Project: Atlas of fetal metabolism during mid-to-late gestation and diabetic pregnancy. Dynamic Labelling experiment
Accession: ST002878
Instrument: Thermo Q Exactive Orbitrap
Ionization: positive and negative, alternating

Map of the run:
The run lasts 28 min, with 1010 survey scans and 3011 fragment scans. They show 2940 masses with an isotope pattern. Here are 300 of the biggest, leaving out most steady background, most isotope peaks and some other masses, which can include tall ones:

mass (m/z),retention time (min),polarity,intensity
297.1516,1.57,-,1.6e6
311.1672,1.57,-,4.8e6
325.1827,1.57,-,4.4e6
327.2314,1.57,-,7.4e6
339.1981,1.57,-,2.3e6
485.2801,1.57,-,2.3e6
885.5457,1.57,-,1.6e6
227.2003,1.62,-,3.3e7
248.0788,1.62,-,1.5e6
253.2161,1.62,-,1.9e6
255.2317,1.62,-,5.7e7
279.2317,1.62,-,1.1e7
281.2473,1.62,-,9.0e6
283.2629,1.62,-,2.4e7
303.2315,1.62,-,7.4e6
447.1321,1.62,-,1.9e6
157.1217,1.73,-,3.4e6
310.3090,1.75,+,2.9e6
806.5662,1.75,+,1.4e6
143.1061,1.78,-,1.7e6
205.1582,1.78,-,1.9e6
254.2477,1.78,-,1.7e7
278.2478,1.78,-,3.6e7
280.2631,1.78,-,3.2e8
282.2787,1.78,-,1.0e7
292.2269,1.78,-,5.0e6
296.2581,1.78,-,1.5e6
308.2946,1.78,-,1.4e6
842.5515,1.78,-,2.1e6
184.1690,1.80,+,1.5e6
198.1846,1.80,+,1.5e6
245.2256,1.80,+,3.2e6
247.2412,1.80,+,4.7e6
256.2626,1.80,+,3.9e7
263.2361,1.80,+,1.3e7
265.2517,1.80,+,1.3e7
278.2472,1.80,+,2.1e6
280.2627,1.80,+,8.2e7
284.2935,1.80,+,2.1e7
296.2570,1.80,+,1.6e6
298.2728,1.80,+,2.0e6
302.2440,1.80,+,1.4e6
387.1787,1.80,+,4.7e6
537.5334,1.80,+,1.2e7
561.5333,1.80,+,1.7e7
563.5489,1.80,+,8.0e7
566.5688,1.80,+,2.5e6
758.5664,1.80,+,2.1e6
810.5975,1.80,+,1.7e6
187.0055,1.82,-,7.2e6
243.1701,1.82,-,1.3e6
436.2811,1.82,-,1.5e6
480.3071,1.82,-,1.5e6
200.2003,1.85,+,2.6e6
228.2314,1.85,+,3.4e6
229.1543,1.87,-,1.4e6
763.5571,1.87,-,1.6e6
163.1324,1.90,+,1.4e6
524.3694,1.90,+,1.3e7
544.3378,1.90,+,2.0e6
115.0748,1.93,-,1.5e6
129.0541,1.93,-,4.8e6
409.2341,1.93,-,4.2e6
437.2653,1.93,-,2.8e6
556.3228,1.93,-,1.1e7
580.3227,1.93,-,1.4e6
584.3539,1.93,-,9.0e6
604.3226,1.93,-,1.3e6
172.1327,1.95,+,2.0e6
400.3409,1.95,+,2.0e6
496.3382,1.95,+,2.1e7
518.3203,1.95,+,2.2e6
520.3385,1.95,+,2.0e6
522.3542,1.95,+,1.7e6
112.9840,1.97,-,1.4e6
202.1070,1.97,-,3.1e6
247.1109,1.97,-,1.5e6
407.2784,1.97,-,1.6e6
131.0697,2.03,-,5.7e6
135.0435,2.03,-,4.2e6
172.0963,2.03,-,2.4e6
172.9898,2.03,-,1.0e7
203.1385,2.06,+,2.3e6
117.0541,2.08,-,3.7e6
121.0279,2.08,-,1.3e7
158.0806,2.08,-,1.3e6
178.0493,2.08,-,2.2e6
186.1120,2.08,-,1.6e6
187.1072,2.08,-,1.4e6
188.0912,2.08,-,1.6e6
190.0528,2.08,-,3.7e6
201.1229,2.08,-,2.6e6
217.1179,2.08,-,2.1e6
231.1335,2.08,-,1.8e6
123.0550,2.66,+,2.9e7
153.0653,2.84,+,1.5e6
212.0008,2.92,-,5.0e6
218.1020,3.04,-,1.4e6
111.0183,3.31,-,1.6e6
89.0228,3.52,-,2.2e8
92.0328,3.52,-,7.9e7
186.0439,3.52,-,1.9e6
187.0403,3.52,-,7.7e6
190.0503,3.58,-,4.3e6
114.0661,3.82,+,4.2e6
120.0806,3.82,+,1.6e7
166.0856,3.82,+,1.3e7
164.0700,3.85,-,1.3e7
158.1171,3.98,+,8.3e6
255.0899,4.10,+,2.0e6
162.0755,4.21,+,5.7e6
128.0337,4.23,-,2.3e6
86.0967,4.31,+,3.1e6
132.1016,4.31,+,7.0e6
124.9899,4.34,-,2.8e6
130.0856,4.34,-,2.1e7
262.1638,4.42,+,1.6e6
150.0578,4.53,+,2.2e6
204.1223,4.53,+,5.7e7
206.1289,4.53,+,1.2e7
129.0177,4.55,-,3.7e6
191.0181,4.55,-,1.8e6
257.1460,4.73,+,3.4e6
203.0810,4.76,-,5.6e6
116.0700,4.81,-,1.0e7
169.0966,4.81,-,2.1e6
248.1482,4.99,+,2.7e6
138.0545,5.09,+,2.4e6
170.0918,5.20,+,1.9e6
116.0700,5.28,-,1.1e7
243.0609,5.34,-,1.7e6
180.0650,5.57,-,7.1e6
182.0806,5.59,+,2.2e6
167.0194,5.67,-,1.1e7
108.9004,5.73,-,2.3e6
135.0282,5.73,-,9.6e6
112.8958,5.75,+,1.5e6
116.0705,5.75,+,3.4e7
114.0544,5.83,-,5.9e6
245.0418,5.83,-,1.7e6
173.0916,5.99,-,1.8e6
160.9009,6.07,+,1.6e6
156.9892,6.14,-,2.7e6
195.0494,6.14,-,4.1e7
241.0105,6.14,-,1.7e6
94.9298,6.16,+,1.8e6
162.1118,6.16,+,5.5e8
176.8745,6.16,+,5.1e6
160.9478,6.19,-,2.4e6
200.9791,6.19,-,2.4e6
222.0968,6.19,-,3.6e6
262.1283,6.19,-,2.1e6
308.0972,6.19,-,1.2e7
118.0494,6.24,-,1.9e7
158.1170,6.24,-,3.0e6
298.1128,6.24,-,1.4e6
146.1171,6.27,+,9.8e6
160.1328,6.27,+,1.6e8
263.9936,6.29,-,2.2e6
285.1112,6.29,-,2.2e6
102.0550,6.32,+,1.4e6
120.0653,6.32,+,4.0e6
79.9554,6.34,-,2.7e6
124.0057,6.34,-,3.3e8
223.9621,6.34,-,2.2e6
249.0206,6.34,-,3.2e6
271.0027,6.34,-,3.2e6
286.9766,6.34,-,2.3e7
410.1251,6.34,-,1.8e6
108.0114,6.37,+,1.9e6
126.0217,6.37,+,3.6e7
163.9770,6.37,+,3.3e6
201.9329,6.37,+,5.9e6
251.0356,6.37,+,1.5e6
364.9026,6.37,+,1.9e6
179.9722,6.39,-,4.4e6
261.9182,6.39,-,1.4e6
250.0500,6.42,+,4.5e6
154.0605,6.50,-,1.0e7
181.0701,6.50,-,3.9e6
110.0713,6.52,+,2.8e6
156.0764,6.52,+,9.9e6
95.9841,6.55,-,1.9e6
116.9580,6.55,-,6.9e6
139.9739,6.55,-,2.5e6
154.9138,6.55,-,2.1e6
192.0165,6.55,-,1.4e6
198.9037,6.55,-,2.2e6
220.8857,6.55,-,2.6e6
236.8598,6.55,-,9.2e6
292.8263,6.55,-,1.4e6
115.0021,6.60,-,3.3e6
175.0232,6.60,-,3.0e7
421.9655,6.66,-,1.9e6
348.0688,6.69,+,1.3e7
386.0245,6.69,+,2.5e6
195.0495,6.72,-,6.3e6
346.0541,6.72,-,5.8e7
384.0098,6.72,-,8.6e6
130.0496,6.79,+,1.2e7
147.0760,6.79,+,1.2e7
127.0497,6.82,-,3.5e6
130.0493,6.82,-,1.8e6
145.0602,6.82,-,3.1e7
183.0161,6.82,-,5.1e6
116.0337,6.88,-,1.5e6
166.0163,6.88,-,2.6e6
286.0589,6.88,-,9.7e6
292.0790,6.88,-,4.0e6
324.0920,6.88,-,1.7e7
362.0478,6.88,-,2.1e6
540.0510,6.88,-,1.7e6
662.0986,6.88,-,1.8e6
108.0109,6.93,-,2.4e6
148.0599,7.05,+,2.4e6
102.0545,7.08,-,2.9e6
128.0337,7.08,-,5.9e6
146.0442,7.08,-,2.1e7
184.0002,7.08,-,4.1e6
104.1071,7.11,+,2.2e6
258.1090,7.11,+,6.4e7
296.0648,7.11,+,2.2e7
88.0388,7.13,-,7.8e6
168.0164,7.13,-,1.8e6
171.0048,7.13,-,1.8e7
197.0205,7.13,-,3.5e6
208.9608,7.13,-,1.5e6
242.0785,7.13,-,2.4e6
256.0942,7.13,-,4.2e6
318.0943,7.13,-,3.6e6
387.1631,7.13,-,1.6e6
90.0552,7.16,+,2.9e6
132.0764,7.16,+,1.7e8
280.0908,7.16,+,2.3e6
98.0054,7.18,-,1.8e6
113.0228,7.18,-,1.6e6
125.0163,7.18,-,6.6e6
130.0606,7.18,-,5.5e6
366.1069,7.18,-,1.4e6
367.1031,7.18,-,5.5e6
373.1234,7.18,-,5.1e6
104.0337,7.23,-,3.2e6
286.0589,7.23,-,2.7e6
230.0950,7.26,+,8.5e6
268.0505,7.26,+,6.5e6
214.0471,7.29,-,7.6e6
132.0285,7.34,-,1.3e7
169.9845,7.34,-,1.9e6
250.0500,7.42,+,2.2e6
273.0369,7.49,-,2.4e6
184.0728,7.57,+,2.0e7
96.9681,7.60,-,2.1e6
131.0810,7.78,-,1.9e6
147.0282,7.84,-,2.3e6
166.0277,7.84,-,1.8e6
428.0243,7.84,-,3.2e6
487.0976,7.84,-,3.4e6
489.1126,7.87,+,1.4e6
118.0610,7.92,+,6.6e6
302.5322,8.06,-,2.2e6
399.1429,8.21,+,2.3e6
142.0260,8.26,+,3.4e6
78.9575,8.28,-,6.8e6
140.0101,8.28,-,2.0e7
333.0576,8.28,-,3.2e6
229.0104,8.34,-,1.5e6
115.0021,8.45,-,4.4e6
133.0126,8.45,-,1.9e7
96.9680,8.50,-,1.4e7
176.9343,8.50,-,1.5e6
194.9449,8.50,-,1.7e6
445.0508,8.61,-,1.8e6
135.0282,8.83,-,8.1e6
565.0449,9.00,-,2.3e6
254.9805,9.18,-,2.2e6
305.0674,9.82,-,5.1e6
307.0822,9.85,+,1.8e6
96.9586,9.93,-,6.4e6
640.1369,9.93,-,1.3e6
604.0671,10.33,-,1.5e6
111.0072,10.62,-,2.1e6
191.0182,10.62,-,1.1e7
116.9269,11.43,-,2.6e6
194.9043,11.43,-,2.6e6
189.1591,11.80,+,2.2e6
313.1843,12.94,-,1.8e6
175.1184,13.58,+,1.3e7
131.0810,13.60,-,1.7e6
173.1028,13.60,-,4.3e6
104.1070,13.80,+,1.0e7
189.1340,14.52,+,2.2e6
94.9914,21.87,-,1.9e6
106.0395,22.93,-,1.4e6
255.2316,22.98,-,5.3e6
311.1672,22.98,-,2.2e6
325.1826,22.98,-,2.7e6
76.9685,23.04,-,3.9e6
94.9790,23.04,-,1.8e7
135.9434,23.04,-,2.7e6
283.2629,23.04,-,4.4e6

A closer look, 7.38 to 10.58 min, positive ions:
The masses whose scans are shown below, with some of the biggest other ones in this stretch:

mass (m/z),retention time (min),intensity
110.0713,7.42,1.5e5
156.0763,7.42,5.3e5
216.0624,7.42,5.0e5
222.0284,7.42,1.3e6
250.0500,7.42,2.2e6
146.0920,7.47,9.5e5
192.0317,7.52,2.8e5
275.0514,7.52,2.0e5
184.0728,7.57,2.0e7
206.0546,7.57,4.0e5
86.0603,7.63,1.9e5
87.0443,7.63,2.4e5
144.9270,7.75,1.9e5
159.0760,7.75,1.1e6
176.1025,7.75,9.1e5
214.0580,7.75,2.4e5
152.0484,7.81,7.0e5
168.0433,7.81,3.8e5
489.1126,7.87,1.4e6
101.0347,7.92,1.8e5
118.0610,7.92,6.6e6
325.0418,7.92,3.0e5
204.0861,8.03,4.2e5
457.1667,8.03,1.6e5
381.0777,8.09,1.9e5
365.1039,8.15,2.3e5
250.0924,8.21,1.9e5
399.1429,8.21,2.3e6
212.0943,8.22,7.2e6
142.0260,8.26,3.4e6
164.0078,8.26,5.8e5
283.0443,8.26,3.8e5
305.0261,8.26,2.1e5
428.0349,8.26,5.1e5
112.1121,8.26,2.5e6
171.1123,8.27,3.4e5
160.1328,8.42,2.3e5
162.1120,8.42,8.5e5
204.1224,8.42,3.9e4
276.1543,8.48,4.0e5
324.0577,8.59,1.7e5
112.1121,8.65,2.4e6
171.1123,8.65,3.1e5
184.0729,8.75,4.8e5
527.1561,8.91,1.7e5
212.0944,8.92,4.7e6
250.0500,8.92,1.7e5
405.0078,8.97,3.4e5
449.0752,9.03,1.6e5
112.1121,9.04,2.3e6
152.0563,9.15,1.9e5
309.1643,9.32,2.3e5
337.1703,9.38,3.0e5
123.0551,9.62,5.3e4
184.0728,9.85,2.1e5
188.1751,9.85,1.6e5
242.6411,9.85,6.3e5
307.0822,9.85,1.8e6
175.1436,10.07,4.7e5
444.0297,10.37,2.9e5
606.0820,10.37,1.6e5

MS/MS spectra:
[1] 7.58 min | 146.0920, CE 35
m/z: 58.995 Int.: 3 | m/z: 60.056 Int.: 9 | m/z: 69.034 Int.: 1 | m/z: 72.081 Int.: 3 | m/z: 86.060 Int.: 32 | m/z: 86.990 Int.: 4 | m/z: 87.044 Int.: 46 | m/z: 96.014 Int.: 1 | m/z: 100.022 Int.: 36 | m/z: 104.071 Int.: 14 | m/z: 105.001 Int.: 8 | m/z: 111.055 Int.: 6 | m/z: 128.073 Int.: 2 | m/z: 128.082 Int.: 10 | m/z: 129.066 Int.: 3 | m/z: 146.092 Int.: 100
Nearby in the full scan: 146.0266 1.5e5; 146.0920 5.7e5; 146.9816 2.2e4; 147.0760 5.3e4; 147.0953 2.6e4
Likely formula C5H11N3O2 ([M+H]+, ion C5H12N3O2+). Estimated probability 1.00.

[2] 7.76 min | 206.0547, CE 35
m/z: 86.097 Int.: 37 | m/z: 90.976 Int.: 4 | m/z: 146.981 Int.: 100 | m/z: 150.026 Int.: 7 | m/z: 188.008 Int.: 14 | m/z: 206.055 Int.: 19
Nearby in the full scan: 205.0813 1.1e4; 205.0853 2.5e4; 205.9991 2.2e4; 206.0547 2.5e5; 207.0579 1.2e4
[M+Na]+ of C5H14NO4P, probably Phosphocholine, C[N+](C)(C)CCOP(=O)([O-])O. Estimated probability 0.74.
Candidates for C5H14NO4P [M+Na]+, with the chance of each: Phosphocholine, C[N+](C)(C)CCOP(=O)([O-])O: 0.74; other: 0.26

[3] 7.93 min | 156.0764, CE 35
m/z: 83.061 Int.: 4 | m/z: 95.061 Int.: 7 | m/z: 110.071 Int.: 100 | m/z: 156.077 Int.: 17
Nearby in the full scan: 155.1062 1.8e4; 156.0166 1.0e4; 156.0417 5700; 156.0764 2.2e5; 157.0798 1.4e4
histidine, NC(Cc1c[nH]cn1)C(=O)O; C6H9N3O2, [M+H]+. No standard was run. Estimated probability 0.91.
Candidates for C6H9N3O2 [M+H]+, with the chance of each: histidine, NC(Cc1c[nH]cn1)C(=O)O: 0.91; other: 0.09

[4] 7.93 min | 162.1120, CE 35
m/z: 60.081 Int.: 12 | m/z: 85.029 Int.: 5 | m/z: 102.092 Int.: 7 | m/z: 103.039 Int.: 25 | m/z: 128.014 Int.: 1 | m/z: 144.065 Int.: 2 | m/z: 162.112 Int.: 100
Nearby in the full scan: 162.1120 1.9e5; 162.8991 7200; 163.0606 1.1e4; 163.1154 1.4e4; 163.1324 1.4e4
Ion formula C7H16NO3+; adduct and structure open. Estimated probability 1.00.

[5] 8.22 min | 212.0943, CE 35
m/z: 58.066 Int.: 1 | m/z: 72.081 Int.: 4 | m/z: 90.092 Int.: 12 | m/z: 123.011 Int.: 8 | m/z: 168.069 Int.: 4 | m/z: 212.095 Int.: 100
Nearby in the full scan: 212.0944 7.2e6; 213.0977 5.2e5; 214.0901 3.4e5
Ion formula C7H18NO4S+; adduct and structure open. Estimated probability 1.00.

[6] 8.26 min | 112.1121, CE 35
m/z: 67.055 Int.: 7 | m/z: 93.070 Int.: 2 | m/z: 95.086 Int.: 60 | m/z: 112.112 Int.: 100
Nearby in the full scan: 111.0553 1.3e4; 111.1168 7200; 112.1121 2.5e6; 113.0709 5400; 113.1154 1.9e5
Ion formula C7H14N+; adduct and structure open. Estimated probability 1.00.

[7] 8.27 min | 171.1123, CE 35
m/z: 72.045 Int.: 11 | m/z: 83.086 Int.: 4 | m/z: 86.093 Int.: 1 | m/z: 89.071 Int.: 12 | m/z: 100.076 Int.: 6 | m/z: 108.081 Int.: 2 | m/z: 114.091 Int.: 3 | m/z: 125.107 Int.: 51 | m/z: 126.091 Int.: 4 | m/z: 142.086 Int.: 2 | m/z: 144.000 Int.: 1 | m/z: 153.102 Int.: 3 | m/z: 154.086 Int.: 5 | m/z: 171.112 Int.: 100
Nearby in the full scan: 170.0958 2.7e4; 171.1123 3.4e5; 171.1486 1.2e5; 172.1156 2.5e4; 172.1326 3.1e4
Ion formula C8H15N2O2+; adduct and structure open. Estimated probability 0.99.

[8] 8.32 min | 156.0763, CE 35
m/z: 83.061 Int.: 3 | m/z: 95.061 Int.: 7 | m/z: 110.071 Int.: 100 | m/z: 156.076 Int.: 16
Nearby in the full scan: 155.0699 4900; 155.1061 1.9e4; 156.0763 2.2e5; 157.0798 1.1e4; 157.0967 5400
Assigned product ions: 110.071 C5H8N3+, 95.061 C5H7N2+, 83.061 C4H7N2+. [M+H]+, C6H9N3O2, c1nc[nH]c1CC(N)C(=O)O, histidine [level 2]

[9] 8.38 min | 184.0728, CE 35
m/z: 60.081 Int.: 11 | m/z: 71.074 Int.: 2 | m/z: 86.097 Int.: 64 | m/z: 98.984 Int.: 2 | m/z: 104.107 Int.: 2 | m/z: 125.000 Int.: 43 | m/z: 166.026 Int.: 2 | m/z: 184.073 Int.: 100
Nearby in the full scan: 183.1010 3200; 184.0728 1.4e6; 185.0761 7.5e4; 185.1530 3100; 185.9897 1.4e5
This mass peaks at the same time as that of scan 2, and together they fit one molecule, C5H14NO4P, as [M+Na]+ there and [M+H]+ here. The ion is then C5H15NO4P+.

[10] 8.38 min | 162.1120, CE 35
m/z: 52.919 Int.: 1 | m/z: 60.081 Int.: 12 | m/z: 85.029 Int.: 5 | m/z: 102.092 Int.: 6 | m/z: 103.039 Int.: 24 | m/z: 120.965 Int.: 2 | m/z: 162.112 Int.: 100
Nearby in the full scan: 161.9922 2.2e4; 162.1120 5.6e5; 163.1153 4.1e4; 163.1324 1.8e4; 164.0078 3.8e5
Fragments: 103.039 C4H7O3+, 102.092 C5H12NO+, 85.029 C4H5O2+, 60.081 C3H10N+. Ion formula C7H16NO3+; adduct and structure open. Estimated probability 1.00.

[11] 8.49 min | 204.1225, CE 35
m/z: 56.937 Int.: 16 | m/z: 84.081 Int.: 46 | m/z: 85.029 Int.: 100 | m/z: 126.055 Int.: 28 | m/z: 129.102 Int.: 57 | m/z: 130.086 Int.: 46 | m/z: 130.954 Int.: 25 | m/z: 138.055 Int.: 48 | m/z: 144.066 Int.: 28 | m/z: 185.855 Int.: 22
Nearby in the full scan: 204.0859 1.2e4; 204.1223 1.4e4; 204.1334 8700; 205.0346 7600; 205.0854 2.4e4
Ion formula C9H18NO4+; adduct and structure open. Estimated probability 0.94.

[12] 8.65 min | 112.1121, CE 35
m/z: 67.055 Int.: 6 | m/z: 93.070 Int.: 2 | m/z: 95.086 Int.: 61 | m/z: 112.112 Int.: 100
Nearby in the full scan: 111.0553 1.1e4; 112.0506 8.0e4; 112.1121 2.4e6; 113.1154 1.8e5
Peaks explained: 95.086 C7H11+, 67.055 C5H7+. Ion formula C7H14N+; adduct and structure open. Estimated probability 1.00.

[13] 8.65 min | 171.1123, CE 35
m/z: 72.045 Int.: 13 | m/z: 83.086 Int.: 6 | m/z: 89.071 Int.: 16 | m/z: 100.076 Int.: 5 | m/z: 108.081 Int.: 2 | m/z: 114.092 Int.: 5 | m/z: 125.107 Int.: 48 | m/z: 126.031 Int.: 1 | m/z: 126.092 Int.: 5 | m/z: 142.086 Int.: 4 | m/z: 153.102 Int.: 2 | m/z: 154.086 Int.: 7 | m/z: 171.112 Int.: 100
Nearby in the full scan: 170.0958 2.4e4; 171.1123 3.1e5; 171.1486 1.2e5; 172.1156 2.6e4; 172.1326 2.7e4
Fragments: 154.086 C8H12NO2+, 125.107 C7H13N2+, 89.071 C3H9N2O+, 72.045 C3H6NO+. Ion formula C8H15N2O2+; adduct and structure open. Estimated probability 0.99.

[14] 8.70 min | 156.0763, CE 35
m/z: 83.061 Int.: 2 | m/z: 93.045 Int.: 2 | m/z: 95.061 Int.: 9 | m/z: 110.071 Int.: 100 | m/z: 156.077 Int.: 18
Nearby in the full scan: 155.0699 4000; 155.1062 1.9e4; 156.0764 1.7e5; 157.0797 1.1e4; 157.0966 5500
Level 2: histidine | C6H9N3O2 | [M+H]+ | c1ncc(CC(N)C(=O)O)[nH]1

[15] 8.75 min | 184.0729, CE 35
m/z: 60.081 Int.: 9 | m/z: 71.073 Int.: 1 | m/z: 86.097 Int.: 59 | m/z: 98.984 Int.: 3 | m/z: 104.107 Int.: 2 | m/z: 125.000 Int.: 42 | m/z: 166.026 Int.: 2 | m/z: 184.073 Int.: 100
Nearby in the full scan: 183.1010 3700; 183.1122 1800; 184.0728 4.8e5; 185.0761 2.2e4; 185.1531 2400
Ion formula C5H15NO4P+; adduct and structure open. Estimated probability 1.00.

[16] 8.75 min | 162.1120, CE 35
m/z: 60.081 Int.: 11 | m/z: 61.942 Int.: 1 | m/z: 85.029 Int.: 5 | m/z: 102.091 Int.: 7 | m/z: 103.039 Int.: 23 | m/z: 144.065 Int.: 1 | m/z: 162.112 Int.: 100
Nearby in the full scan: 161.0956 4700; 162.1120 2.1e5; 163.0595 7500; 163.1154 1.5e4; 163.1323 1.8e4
Fragments: 103.039 C4H7O3+, 60.081 C3H10N+. Ion formula C7H16NO3+; adduct and structure open. Estimated probability 1.00.

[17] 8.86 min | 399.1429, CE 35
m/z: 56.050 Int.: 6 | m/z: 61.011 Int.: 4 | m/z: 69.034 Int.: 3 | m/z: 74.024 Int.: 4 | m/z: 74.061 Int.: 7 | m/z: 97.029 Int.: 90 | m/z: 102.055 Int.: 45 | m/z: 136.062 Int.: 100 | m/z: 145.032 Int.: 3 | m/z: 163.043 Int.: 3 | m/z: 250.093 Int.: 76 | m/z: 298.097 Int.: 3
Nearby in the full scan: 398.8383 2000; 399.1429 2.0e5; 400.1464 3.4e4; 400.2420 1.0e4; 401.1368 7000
Neutral formula C15H22N6O5S ([M+H]+); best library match S-adenosyl-L-methionine, SMILES c12ncnc(N)c1ncn2C1OC(C[S+](C)CCC(N)C(=O)[O-])C(O)C1O.

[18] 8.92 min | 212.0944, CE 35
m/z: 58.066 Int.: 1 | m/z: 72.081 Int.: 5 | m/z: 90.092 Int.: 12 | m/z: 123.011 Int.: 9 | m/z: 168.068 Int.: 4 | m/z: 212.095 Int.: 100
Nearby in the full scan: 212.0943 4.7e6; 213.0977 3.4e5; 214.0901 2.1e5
Fragments: 123.011 C3H7O3S+, 90.092 C4H12NO+. Ion formula C7H18NO4S+; adduct and structure open. Estimated probability 1.00.

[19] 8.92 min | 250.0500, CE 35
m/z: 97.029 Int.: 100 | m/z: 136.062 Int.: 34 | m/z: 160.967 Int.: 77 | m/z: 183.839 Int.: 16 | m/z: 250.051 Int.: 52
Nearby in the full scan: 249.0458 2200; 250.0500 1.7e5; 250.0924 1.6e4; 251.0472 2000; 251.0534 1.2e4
Ion formula C7H17KNO4S+; adduct and structure open. This ion alone may not settle the call. Estimated probability 0.96.

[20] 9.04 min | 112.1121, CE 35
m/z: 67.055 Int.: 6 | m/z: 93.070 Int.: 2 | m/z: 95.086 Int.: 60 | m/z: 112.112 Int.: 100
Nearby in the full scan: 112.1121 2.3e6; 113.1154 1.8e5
Ion formula C7H14N+; adduct and structure open. Estimated probability 1.00.

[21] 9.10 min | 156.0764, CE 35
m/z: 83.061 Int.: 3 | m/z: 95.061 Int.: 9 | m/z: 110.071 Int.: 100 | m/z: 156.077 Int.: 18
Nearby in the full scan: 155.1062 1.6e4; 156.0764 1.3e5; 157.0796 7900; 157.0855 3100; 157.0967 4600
Fragments: 110.071 C5H8N3+, 95.061 C5H7N2+. histidine, NC(Cc1c[nH]cn1)C(=O)O; C6H9N3O2, [M+H]+. No standard was run. Estimated probability 0.91.
Candidates for C6H9N3O2 [M+H]+, with the chance of each: histidine, NC(Cc1c[nH]cn1)C(=O)O: 0.91; other: 0.09

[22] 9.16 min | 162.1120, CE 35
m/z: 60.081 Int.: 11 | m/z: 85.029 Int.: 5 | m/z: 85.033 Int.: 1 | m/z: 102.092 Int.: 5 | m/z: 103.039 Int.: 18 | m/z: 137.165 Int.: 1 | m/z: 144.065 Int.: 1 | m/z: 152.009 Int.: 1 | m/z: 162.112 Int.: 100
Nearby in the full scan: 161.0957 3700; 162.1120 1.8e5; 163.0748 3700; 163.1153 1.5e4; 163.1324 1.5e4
Assigned ions: 103.039 C4H7O3+, 60.081 C3H10N+. Ion formula C7H16NO3+; adduct and structure open. Estimated probability 1.00.

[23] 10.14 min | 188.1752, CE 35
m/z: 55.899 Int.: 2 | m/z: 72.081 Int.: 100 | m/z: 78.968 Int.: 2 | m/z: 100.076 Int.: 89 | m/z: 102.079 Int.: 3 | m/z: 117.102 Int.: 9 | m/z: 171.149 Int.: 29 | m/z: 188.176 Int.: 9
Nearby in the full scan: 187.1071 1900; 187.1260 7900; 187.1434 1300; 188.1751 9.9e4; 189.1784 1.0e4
Tentatively N1-Acetylspermidine, CC(=O)NCCCNCCCCN (C9H21N3O, [M+H]+). Estimated probability 0.52.
Candidates for C9H21N3O [M+H]+, with the chance of each: N1-Acetylspermidine, CC(=O)NCCCNCCCCN: 0.52; N8-Acetylspermidine, CC(=O)NCCCCNCCCN: 0.06; other: 0.42

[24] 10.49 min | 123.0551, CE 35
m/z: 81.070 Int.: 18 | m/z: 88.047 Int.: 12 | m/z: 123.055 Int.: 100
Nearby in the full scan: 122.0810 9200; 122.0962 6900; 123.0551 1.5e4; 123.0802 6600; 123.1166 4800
Ion formula C6H7N2O+; adduct and structure open. A better scan would help confirm this.

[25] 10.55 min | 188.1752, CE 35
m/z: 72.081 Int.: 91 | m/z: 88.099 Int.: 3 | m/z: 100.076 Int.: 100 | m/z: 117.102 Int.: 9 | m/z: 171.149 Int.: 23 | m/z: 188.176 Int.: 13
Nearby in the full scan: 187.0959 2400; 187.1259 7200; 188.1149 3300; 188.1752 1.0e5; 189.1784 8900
[M+H]+ of C9H21N3O; probably N1-Acetylspermidine, CC(=O)NCCCNCCCCN or a near isomer. Estimated probability 0.71. Likely class: Carboximidic acids and derivatives.
Candidates for C9H21N3O [M+H]+, with the chance of each: N1-Acetylspermidine, CC(=O)NCCCNCCCCN: 0.35; other: 0.65

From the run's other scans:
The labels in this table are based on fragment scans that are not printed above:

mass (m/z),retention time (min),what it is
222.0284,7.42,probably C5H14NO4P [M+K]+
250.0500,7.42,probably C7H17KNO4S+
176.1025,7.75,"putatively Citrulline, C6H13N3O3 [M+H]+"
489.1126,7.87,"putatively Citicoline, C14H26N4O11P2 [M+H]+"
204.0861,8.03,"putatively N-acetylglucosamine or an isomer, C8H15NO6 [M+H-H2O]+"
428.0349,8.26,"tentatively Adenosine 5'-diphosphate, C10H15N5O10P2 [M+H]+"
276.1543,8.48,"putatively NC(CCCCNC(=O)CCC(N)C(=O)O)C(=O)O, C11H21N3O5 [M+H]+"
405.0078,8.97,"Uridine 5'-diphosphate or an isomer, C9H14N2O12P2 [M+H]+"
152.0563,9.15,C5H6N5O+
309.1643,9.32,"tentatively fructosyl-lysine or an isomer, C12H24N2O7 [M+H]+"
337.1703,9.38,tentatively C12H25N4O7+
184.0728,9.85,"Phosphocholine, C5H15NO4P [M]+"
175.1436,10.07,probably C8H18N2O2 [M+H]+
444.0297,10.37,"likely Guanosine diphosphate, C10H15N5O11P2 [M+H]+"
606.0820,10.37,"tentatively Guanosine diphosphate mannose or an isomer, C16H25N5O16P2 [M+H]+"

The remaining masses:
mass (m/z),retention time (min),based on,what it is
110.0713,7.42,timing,probably an in-source fragment of the molecule that gives 156.0763 (histidine)
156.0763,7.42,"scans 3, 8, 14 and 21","histidine, C6H9N3O2 [M+H]+"
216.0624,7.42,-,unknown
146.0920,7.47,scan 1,probably C5H11N3O2 [M+H]+
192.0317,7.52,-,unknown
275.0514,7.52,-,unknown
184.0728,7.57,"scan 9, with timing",probably [M+H]+ of the molecule that gives 206.0546 (likely Phosphocholine)
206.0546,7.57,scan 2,"likely Phosphocholine, C5H14NO4P [M+Na]+"
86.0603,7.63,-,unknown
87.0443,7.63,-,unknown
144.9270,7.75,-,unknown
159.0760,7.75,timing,probably [M+H-NH3]+ of the molecule that gives 176.1025 (putatively Citrulline)
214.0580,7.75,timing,probably [M+K]+ of the molecule that gives 176.1025 (putatively Citrulline)
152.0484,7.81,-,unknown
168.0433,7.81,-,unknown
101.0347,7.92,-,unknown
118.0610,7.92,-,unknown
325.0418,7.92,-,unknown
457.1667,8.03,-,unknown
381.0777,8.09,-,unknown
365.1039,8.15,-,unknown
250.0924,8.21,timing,probably an in-source fragment of the molecule that gives 399.1429 (putatively S-adenosyl-L-methionine)
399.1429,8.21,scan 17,"putatively S-adenosyl-L-methionine, C15H22N6O5S [M+H]+"
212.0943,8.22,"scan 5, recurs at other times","C7H18NO4S+ (perhaps background, or a peak's tail)"
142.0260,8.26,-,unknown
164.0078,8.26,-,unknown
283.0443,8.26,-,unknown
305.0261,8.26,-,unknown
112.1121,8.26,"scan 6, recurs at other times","C7H14N+ (perhaps background, or a peak's tail)"
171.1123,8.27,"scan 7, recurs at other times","C8H15N2O2+ (perhaps background, or a peak's tail)"
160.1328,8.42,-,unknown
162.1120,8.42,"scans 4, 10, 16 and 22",C7H16NO3+
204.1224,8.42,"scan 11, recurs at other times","C9H18NO4+ (perhaps background, or a peak's tail)"
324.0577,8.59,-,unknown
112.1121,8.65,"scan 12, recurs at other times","C7H14N+ (perhaps background, or a peak's tail)"
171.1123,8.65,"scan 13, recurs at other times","C8H15N2O2+ (perhaps background, or a peak's tail)"
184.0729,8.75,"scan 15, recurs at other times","C5H15NO4P+ (perhaps background, or a peak's tail)"
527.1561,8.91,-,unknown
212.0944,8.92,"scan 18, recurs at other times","C7H18NO4S+ (perhaps background, or a peak's tail)"
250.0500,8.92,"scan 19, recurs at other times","probably C7H17KNO4S+ (perhaps background, or a peak's tail)"
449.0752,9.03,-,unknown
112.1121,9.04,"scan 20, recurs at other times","C7H14N+ (perhaps background, or a peak's tail)"
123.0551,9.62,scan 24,probably C6H7N2O+
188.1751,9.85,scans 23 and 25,"likely N1-Acetylspermidine or an isomer, C9H21N3O [M+H]+"
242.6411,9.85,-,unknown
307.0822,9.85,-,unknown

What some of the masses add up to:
- At 7.42 min, 2 masses probably come from one molecule, histidine (C6H9N3O2): 156.0763 [M+H]+ and 110.0713 fragment.
- At 7.57 min, 2 masses probably come from one molecule, likely Phosphocholine (C5H14NO4P): 206.0546 [M+Na]+ and 184.0728 [M+H]+.
- At 7.75 min, 3 masses probably come from one molecule, putatively Citrulline (C6H13N3O3): 176.1025 [M+H]+, 214.0580 [M+K]+ and 159.0760 [M+H-NH3]+.
- At 8.21 min, 2 masses probably come from one molecule, putatively S-adenosyl-L-methionine (C15H22N6O5S): 399.1429 [M+H]+ and 250.0924 fragment.